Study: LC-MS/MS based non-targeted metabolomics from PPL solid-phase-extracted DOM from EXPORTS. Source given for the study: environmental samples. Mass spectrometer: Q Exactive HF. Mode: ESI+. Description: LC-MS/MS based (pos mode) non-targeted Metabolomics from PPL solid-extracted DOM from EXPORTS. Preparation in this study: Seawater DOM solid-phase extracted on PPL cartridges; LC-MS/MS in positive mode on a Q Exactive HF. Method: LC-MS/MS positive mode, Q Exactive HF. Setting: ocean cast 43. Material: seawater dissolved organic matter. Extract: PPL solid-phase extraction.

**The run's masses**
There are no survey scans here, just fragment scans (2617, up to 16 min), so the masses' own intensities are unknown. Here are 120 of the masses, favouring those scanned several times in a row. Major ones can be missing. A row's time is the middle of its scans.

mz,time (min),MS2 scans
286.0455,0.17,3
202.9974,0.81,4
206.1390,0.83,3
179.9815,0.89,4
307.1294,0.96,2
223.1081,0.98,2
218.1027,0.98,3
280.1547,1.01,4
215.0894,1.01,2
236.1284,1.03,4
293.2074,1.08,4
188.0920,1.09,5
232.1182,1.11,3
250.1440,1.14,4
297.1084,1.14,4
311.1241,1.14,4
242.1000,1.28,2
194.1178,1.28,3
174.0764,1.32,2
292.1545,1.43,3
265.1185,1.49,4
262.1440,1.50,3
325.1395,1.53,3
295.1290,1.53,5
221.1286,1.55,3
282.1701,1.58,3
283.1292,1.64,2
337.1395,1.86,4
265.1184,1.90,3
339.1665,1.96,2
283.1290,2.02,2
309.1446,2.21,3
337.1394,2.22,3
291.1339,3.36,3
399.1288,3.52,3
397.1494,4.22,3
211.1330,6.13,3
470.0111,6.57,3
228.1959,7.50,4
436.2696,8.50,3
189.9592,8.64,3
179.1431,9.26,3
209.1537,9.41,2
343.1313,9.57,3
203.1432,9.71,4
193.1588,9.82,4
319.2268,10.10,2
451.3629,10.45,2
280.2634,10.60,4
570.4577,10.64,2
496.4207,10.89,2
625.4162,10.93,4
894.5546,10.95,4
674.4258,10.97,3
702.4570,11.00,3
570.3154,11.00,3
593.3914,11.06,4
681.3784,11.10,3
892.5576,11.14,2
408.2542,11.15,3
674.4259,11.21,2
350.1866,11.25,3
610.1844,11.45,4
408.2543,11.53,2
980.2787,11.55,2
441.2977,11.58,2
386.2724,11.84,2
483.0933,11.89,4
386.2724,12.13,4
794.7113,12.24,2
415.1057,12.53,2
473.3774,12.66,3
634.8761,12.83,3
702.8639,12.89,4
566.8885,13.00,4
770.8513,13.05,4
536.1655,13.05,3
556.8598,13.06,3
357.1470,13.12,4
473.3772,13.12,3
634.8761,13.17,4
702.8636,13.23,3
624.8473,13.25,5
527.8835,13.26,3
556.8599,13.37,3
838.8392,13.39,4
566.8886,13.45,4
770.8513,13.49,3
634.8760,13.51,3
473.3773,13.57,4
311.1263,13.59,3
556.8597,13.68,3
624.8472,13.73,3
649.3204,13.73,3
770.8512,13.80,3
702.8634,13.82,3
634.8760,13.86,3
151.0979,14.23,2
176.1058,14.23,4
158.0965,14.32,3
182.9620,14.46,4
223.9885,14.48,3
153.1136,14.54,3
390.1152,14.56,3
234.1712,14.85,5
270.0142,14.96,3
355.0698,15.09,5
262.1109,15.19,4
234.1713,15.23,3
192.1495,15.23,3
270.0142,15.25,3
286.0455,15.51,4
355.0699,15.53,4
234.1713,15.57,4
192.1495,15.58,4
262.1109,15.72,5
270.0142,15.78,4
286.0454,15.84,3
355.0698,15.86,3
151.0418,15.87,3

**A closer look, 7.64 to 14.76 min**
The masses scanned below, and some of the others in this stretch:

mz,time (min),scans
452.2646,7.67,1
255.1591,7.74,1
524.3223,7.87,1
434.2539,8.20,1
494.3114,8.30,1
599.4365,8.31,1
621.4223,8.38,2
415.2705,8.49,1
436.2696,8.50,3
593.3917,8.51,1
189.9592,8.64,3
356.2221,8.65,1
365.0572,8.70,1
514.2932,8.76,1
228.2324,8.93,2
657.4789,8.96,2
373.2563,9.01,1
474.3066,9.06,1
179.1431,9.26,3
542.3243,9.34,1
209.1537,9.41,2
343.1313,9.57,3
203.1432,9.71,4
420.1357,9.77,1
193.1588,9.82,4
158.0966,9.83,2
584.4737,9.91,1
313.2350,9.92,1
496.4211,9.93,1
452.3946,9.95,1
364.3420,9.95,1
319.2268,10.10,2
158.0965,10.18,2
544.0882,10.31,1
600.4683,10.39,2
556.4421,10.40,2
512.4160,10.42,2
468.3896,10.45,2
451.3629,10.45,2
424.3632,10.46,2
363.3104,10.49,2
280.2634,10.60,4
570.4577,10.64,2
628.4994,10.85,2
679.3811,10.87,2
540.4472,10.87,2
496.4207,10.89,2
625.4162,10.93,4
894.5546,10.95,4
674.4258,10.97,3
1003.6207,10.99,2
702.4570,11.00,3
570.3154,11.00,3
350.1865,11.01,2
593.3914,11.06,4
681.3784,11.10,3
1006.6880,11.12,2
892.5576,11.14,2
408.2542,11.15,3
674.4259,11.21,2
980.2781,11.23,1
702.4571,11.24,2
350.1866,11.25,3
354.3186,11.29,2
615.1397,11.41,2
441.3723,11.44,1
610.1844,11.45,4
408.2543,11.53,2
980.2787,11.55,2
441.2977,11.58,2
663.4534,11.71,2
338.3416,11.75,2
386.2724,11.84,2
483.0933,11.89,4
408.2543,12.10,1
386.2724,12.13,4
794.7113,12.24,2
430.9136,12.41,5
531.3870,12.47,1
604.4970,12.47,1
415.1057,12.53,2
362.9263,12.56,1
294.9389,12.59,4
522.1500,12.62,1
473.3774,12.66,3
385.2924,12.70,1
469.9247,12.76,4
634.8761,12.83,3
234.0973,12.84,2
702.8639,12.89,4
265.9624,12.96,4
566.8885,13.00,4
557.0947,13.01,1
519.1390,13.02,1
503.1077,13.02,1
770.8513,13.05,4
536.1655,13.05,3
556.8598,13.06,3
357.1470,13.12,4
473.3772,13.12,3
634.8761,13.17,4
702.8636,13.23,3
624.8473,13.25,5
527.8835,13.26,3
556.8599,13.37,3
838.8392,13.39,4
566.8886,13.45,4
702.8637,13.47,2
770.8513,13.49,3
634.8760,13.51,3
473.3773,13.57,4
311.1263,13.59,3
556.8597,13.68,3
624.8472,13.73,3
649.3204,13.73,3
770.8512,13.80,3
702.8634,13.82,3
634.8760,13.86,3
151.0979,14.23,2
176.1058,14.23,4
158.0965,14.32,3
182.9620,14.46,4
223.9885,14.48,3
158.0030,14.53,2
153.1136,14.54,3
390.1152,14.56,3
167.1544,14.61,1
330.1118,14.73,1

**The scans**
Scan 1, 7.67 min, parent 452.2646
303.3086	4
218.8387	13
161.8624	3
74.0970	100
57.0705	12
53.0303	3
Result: Small ions: 74.0970 C4H12N+, 57.0705 C4H9+. Formula candidates: C24H38NO7+ 0.53.

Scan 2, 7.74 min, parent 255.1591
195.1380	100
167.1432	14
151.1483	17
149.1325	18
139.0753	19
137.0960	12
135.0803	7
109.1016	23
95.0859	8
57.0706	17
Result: C14H23O4+; most likely C14H22O4 as [M+H]+. No structure assigned. Estimated probability 0.90.
Assigned peaks:
195.1380: C12H19O2+ (C2H4O2 lost)
167.1432: C11H19O+ (C3H4O3 lost)
151.1483: C11H19+
149.1325: C11H17+
139.0753: C8H11O2+
137.0960: C9H13O+
135.0803: C9H11O+
109.1016: C8H13+
95.0859: C7H11+
57.0706: C4H9+

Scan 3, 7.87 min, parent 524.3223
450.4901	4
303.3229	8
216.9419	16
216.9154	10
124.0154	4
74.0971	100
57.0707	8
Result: Small ions: 74.0971 C4H12N+. Formula candidates: C28H46NO8+ 0.22.

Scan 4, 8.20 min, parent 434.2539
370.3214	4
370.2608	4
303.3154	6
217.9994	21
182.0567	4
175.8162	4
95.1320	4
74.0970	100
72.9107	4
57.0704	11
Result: Small ions: 74.0970 C4H12N+, 57.0704 C4H9+. Formula candidates: C24H36NO6+ 0.48.

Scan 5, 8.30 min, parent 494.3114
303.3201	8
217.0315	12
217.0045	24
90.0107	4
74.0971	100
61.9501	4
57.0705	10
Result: Best ion formula, uncertain: C27H44NO7+. This ion alone may not settle the call. Estimated probability 0.69.
Assigned peaks:
74.0971: C4H12N+
57.0705: C4H9+

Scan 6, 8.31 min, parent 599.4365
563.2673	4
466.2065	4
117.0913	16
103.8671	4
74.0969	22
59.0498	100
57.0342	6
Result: [M+H]+ of C30H62O11; probably PPG (10), CC(O)COC(C)COC(C)COC(C)COC(C)COC(C)COC(C)COC(C)COC(C)COC(C)CO or a near isomer. Estimated probability 0.85. Likely class: Organooxygen compounds.
Chance of each structure for C30H62O11 [M+H]+:
PPG (10), CC(O)COC(C)COC(C)COC(C)COC(C)COC(C)COC(C)COC(C)COC(C)COC(C)CO (0.45)
CC(O)COC(C)COC(C)COC(C)COC(C)COCC(C)OCC(C)OCC(C)OCC(C)OCC(C)O (0.11)
none of these (0.44)
Assigned peaks:
117.0913: C6H13O2+
59.0498: C3H7O+
57.0342: C3H5O+

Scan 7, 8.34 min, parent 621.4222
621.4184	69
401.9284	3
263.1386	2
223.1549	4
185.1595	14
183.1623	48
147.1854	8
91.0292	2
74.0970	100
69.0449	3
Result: Small ions: 74.0970 C4H12N+. Formula candidates: C33H57N4O7+ 0.12.

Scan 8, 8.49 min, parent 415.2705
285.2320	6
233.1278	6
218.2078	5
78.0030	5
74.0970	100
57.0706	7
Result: Small ions: 74.0970 C4H12N+. Formula candidates: C23H35N4O3+ 0.13.

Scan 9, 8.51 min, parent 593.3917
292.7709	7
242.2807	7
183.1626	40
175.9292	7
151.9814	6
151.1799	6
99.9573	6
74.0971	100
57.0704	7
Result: Small ions: 74.0971 C4H12N+, 57.0704 C4H9+.

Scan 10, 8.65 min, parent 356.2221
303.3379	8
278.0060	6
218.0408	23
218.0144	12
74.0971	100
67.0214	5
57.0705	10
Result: Best ion formula, uncertain: C22H30NO3+. Estimated probability 0.77.
Assigned peaks:
74.0971: C4H12N+
57.0705: C4H9+

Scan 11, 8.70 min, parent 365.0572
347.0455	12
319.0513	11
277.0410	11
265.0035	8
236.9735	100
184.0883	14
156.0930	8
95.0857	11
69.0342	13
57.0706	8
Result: Small ions: 95.0857 C7H11+.

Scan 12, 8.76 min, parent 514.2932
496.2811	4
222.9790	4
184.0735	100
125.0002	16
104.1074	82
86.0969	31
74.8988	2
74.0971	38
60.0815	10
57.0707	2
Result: [M+H]+ of LPC 18:5, C26H44NO7P (rule-based lipid annotation).
Assigned peaks:
184.0735: C5H15NO4P+
125.0002: C2H6O4P+
104.1074: C5H14NO+
86.0969: C5H12N+
74.0971: C4H12N+
60.0815: C3H10N+

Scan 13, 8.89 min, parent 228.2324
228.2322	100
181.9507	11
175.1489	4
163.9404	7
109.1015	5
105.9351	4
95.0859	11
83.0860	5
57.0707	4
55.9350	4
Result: Best ion formula, uncertain: C14H30NO+. The call may need more than this one scan.

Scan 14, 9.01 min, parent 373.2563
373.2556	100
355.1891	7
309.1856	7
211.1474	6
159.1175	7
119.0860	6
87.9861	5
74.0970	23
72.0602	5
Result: Small ions: 159.1175 C12H15+, 119.0860 C9H11+, 74.0970 C4H12N+.

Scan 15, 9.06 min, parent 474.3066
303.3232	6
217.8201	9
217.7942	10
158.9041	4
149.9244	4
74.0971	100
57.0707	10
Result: Small ions: 74.0971 C4H12N+. Formula candidates: C24H44NO8+ 0.17.

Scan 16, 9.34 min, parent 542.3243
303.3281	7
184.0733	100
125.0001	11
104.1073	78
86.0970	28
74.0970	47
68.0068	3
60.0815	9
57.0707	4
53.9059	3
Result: Lipid: LPC 20:5 (C28H48NO7P, [M+H]+).
Assigned peaks:
184.0733: C5H15NO4P+
125.0001: C2H6O4P+
104.1073: C5H14NO+
86.0970: C5H12N+
74.0970: C4H12N+
60.0815: C3H10N+
57.0707: C4H9+

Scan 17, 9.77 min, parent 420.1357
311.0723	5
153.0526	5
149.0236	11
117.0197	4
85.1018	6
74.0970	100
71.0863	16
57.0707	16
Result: Small ions: 85.1018 C6H13+, 74.0970 C4H12N+.

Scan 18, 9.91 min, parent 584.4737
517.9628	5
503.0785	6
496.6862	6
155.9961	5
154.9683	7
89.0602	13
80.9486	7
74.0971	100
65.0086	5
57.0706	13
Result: Best ion formula, uncertain: C30H66NO9+. A better scan would help confirm this. Estimated probability 0.78.
Assigned peaks:
89.0602: C4H9O2+
57.0706: C4H9+

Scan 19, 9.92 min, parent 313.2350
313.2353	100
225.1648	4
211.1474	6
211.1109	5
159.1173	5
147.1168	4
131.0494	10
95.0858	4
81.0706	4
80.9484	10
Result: The ion is C16H34NaO4+. This ion alone may not settle the call.

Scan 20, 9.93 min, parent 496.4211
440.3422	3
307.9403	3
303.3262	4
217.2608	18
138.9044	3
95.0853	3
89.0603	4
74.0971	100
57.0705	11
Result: Small ions: 74.0971 C4H12N+, 57.0705 C4H9+.

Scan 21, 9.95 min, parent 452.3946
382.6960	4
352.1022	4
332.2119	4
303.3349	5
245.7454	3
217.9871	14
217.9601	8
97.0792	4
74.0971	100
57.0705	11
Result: Small ions: 74.0971 C4H12N+, 57.0705 C4H9+.

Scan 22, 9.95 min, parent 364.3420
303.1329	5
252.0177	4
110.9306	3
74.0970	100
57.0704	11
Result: Best ion formula, uncertain: C20H46NO4+. Estimated probability 0.51.
Assigned peaks:
74.0970: C4H12N+
57.0704: C4H9+

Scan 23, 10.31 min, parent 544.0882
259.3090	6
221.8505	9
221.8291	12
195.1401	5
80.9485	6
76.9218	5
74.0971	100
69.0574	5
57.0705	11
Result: Small ions: 74.0971 C4H12N+, 57.0705 C4H9+. Formula candidates: C28H18NO11+ 0.22.

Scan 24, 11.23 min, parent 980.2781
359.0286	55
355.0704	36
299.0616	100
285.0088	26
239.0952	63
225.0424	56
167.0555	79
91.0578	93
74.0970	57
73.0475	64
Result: Likely siloxane background ion. Estimated probability 0.95.

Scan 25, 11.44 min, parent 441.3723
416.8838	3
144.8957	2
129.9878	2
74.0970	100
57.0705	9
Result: Small ions: 74.0970 C4H12N+, 57.0705 C4H9+.

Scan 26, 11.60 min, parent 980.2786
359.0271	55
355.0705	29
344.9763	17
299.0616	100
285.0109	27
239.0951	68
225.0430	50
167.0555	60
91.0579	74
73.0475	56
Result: Likely siloxane background ion. Estimated probability 0.95.

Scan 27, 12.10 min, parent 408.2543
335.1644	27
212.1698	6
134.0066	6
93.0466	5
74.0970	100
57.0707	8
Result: Small ions: 74.0970 C4H12N+. Formula candidates: C26H34NO3+ 0.14.

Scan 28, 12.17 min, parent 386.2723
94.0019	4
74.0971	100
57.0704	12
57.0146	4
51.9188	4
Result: Formula candidates: C21H40NO3S+ 0.59. The first would be C21H39NO3S as [M+H]+. Under C21H40NO3S+: fragments: 74.0971 C4H12N+, 57.0704 C4H9+.

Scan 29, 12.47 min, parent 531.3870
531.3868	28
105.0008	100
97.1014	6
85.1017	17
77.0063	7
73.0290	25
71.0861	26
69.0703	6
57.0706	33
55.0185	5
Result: Small ions: 97.1014 C7H13+, 85.1017 C6H13+, 73.0290 C3H5O2+, 71.0861 C5H11+, 69.0703 C5H9+, 55.0185 C3H3O+.

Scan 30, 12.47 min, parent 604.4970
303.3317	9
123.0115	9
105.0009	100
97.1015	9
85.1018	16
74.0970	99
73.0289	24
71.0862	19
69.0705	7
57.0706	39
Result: Best ion formula, uncertain: C34H70NO5S+. Estimated probability 0.64.
Assigned peaks:
123.0115: C3H7O3S+
105.0009: C3H5O2S+
97.1015: C7H13+
85.1018: C6H13+
73.0289: C3H5O2+
71.0862: C5H11+
69.0705: C5H9+
57.0706: C4H9+

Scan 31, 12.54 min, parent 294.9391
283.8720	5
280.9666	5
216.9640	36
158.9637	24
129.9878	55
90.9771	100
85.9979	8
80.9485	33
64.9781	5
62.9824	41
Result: Likely salt cluster ion. Estimated probability 0.80.

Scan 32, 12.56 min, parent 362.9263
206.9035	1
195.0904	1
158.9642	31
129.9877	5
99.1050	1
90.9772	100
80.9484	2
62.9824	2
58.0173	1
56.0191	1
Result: Likely salt cluster ion. Estimated probability 0.80.

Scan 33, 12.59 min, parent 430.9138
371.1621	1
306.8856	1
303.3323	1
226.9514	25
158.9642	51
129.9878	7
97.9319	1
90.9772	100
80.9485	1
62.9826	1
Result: Likely salt cluster ion. Estimated probability 0.84.

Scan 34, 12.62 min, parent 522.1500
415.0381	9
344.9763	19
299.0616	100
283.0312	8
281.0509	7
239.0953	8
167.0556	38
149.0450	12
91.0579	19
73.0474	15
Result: Likely siloxane background ion. Estimated probability 0.95.

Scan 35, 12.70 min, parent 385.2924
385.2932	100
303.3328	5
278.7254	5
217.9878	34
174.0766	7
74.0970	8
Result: Small ions: 174.0766 C7H12NO4+, 74.0970 C4H12N+.

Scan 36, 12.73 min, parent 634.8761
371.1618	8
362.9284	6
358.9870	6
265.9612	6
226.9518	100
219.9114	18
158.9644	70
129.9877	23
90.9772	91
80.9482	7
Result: Likely salt cluster ion. Estimated probability 0.80.

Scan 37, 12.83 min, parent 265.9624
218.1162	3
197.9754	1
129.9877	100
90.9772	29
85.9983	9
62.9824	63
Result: Likely inorganic or metal-containing ion. Estimated probability 0.80.

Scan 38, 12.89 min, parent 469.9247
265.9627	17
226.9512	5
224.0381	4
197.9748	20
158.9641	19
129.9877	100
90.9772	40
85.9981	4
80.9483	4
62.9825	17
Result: Likely inorganic or metal-containing ion. Estimated probability 0.80.

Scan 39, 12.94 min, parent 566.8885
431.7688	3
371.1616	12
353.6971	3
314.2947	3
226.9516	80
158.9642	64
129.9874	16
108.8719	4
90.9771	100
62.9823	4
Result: Likely salt cluster ion. Estimated probability 0.80.

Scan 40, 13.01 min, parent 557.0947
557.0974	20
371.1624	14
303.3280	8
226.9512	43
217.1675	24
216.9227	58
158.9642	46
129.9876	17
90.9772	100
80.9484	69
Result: Likely inorganic or metal-containing ion. Estimated probability 0.80.

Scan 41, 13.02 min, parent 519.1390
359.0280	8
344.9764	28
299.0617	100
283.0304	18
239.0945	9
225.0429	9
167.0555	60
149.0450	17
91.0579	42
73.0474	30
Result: Likely siloxane background ion. Estimated probability 0.95.

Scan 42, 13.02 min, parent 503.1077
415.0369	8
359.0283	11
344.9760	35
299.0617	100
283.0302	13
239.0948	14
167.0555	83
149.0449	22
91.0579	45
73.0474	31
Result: Likely siloxane background ion. Estimated probability 0.95.

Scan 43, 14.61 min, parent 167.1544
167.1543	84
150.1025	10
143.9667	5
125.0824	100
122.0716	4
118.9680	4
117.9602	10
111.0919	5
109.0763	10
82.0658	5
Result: Small ions: 109.0763 C6H9N2+, 82.0658 C5H8N+.

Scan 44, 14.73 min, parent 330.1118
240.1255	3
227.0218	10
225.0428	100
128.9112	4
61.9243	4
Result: Likely siloxane background ion. A better scan would help confirm this. Estimated probability 0.93.

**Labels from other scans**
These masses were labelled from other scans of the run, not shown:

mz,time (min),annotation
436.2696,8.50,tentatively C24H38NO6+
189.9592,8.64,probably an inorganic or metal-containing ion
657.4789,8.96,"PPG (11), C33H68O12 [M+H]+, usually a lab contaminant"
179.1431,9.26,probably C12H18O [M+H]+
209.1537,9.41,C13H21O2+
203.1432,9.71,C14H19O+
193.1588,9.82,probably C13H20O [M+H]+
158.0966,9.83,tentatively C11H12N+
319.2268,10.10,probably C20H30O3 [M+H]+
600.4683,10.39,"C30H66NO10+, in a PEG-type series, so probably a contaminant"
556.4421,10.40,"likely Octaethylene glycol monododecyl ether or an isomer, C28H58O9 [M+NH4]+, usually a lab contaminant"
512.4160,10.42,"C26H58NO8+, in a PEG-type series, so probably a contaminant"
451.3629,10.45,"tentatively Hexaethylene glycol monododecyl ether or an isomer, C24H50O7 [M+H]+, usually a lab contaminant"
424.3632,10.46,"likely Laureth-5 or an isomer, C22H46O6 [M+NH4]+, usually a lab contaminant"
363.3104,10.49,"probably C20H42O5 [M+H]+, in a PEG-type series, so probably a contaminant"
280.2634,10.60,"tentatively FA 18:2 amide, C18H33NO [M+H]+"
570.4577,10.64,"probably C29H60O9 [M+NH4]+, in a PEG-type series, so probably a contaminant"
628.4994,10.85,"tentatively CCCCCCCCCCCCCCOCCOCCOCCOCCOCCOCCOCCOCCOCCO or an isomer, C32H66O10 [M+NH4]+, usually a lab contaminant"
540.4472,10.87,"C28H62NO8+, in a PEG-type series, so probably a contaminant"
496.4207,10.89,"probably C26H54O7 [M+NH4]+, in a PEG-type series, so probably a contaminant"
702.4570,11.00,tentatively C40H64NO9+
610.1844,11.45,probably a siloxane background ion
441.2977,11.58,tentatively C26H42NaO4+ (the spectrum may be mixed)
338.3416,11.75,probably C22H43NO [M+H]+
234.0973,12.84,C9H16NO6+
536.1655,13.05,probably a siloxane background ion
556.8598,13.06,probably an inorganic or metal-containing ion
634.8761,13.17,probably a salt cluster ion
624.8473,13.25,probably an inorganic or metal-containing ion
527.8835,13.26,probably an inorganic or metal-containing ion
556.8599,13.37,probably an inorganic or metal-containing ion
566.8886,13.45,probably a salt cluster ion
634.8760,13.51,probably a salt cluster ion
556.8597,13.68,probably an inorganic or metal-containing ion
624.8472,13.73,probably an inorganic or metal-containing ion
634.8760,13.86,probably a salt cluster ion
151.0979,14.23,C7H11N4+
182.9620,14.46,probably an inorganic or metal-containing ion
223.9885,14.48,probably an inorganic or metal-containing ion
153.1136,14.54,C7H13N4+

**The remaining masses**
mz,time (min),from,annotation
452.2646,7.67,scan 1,no label
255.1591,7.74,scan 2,probably C14H22O4 [M+H]+
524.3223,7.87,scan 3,no label
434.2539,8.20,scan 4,no label
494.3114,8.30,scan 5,tentatively C27H44NO7+
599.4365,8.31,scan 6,"likely PPG (10) or an isomer, C30H62O11 [M+H]+, usually a lab contaminant"
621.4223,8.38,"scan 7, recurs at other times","no label (perhaps background, or a peak's tail)"
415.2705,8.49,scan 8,no label
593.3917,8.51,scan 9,no label
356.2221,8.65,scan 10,tentatively C22H30NO3+
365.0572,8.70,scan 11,no label
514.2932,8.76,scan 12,"LPC 18:5, C26H44NO7P [M+H]+"
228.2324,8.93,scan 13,tentatively C14H30NO+
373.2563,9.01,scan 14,no label
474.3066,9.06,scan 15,no label
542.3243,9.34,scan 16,"LPC 20:5, C28H48NO7P [M+H]+"
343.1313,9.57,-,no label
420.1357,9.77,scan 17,no label
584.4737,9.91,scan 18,tentatively C30H66NO9+
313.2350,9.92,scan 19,probably C16H34NaO4+
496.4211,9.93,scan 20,no label
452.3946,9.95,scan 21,no label
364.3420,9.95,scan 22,tentatively C20H46NO4+
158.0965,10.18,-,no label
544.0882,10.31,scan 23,no label
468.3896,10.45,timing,"probably [M+NH4]+ of the molecule that gives 451.3629 (tentatively Hexaethylene glycol monododecyl ether or an isomer), usually a lab contaminant"
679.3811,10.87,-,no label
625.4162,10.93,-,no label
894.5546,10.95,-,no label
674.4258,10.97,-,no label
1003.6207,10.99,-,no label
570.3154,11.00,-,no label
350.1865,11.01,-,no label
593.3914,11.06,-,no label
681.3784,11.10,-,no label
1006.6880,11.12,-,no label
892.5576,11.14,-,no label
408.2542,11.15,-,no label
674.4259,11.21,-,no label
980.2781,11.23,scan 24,probably a siloxane background ion
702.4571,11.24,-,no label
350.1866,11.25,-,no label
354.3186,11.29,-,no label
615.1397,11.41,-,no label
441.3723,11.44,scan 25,no label
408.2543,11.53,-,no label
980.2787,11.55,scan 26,probably a siloxane background ion
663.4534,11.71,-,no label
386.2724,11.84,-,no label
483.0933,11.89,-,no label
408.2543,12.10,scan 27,no label
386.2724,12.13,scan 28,no label
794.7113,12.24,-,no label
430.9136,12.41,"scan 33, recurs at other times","probably a salt cluster ion (perhaps background, or a peak's tail)"
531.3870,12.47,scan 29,no label
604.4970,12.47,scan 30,tentatively C34H70NO5S+
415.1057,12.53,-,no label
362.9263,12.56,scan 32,probably a salt cluster ion
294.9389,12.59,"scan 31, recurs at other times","probably a salt cluster ion (perhaps background, or a peak's tail)"
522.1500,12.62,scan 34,probably a siloxane background ion
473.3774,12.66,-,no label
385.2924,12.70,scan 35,no label
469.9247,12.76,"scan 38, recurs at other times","probably an inorganic or metal-containing ion (perhaps background, or a peak's tail)"
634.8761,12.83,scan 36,probably a salt cluster ion
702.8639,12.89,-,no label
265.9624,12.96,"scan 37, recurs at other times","probably an inorganic or metal-containing ion (perhaps background, or a peak's tail)"
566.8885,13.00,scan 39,probably a salt cluster ion
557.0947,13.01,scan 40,probably an inorganic or metal-containing ion
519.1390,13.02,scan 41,probably a siloxane background ion
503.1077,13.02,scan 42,probably a siloxane background ion
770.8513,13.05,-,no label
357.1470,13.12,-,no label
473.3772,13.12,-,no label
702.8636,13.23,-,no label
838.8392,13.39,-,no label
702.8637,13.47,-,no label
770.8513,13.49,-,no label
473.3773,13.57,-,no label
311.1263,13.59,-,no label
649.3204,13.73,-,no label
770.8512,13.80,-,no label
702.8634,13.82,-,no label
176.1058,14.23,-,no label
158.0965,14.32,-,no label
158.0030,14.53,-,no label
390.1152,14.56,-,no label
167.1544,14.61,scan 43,no label
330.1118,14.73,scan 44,probably a siloxane background ion

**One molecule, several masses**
- At 10.45 min, 2 masses probably come from one molecule, tentatively Hexaethylene glycol monododecyl ether or an isomer (C24H50O7), usually a lab contaminant: 451.3629 [M+H]+ and 468.3896 [M+NH4]+.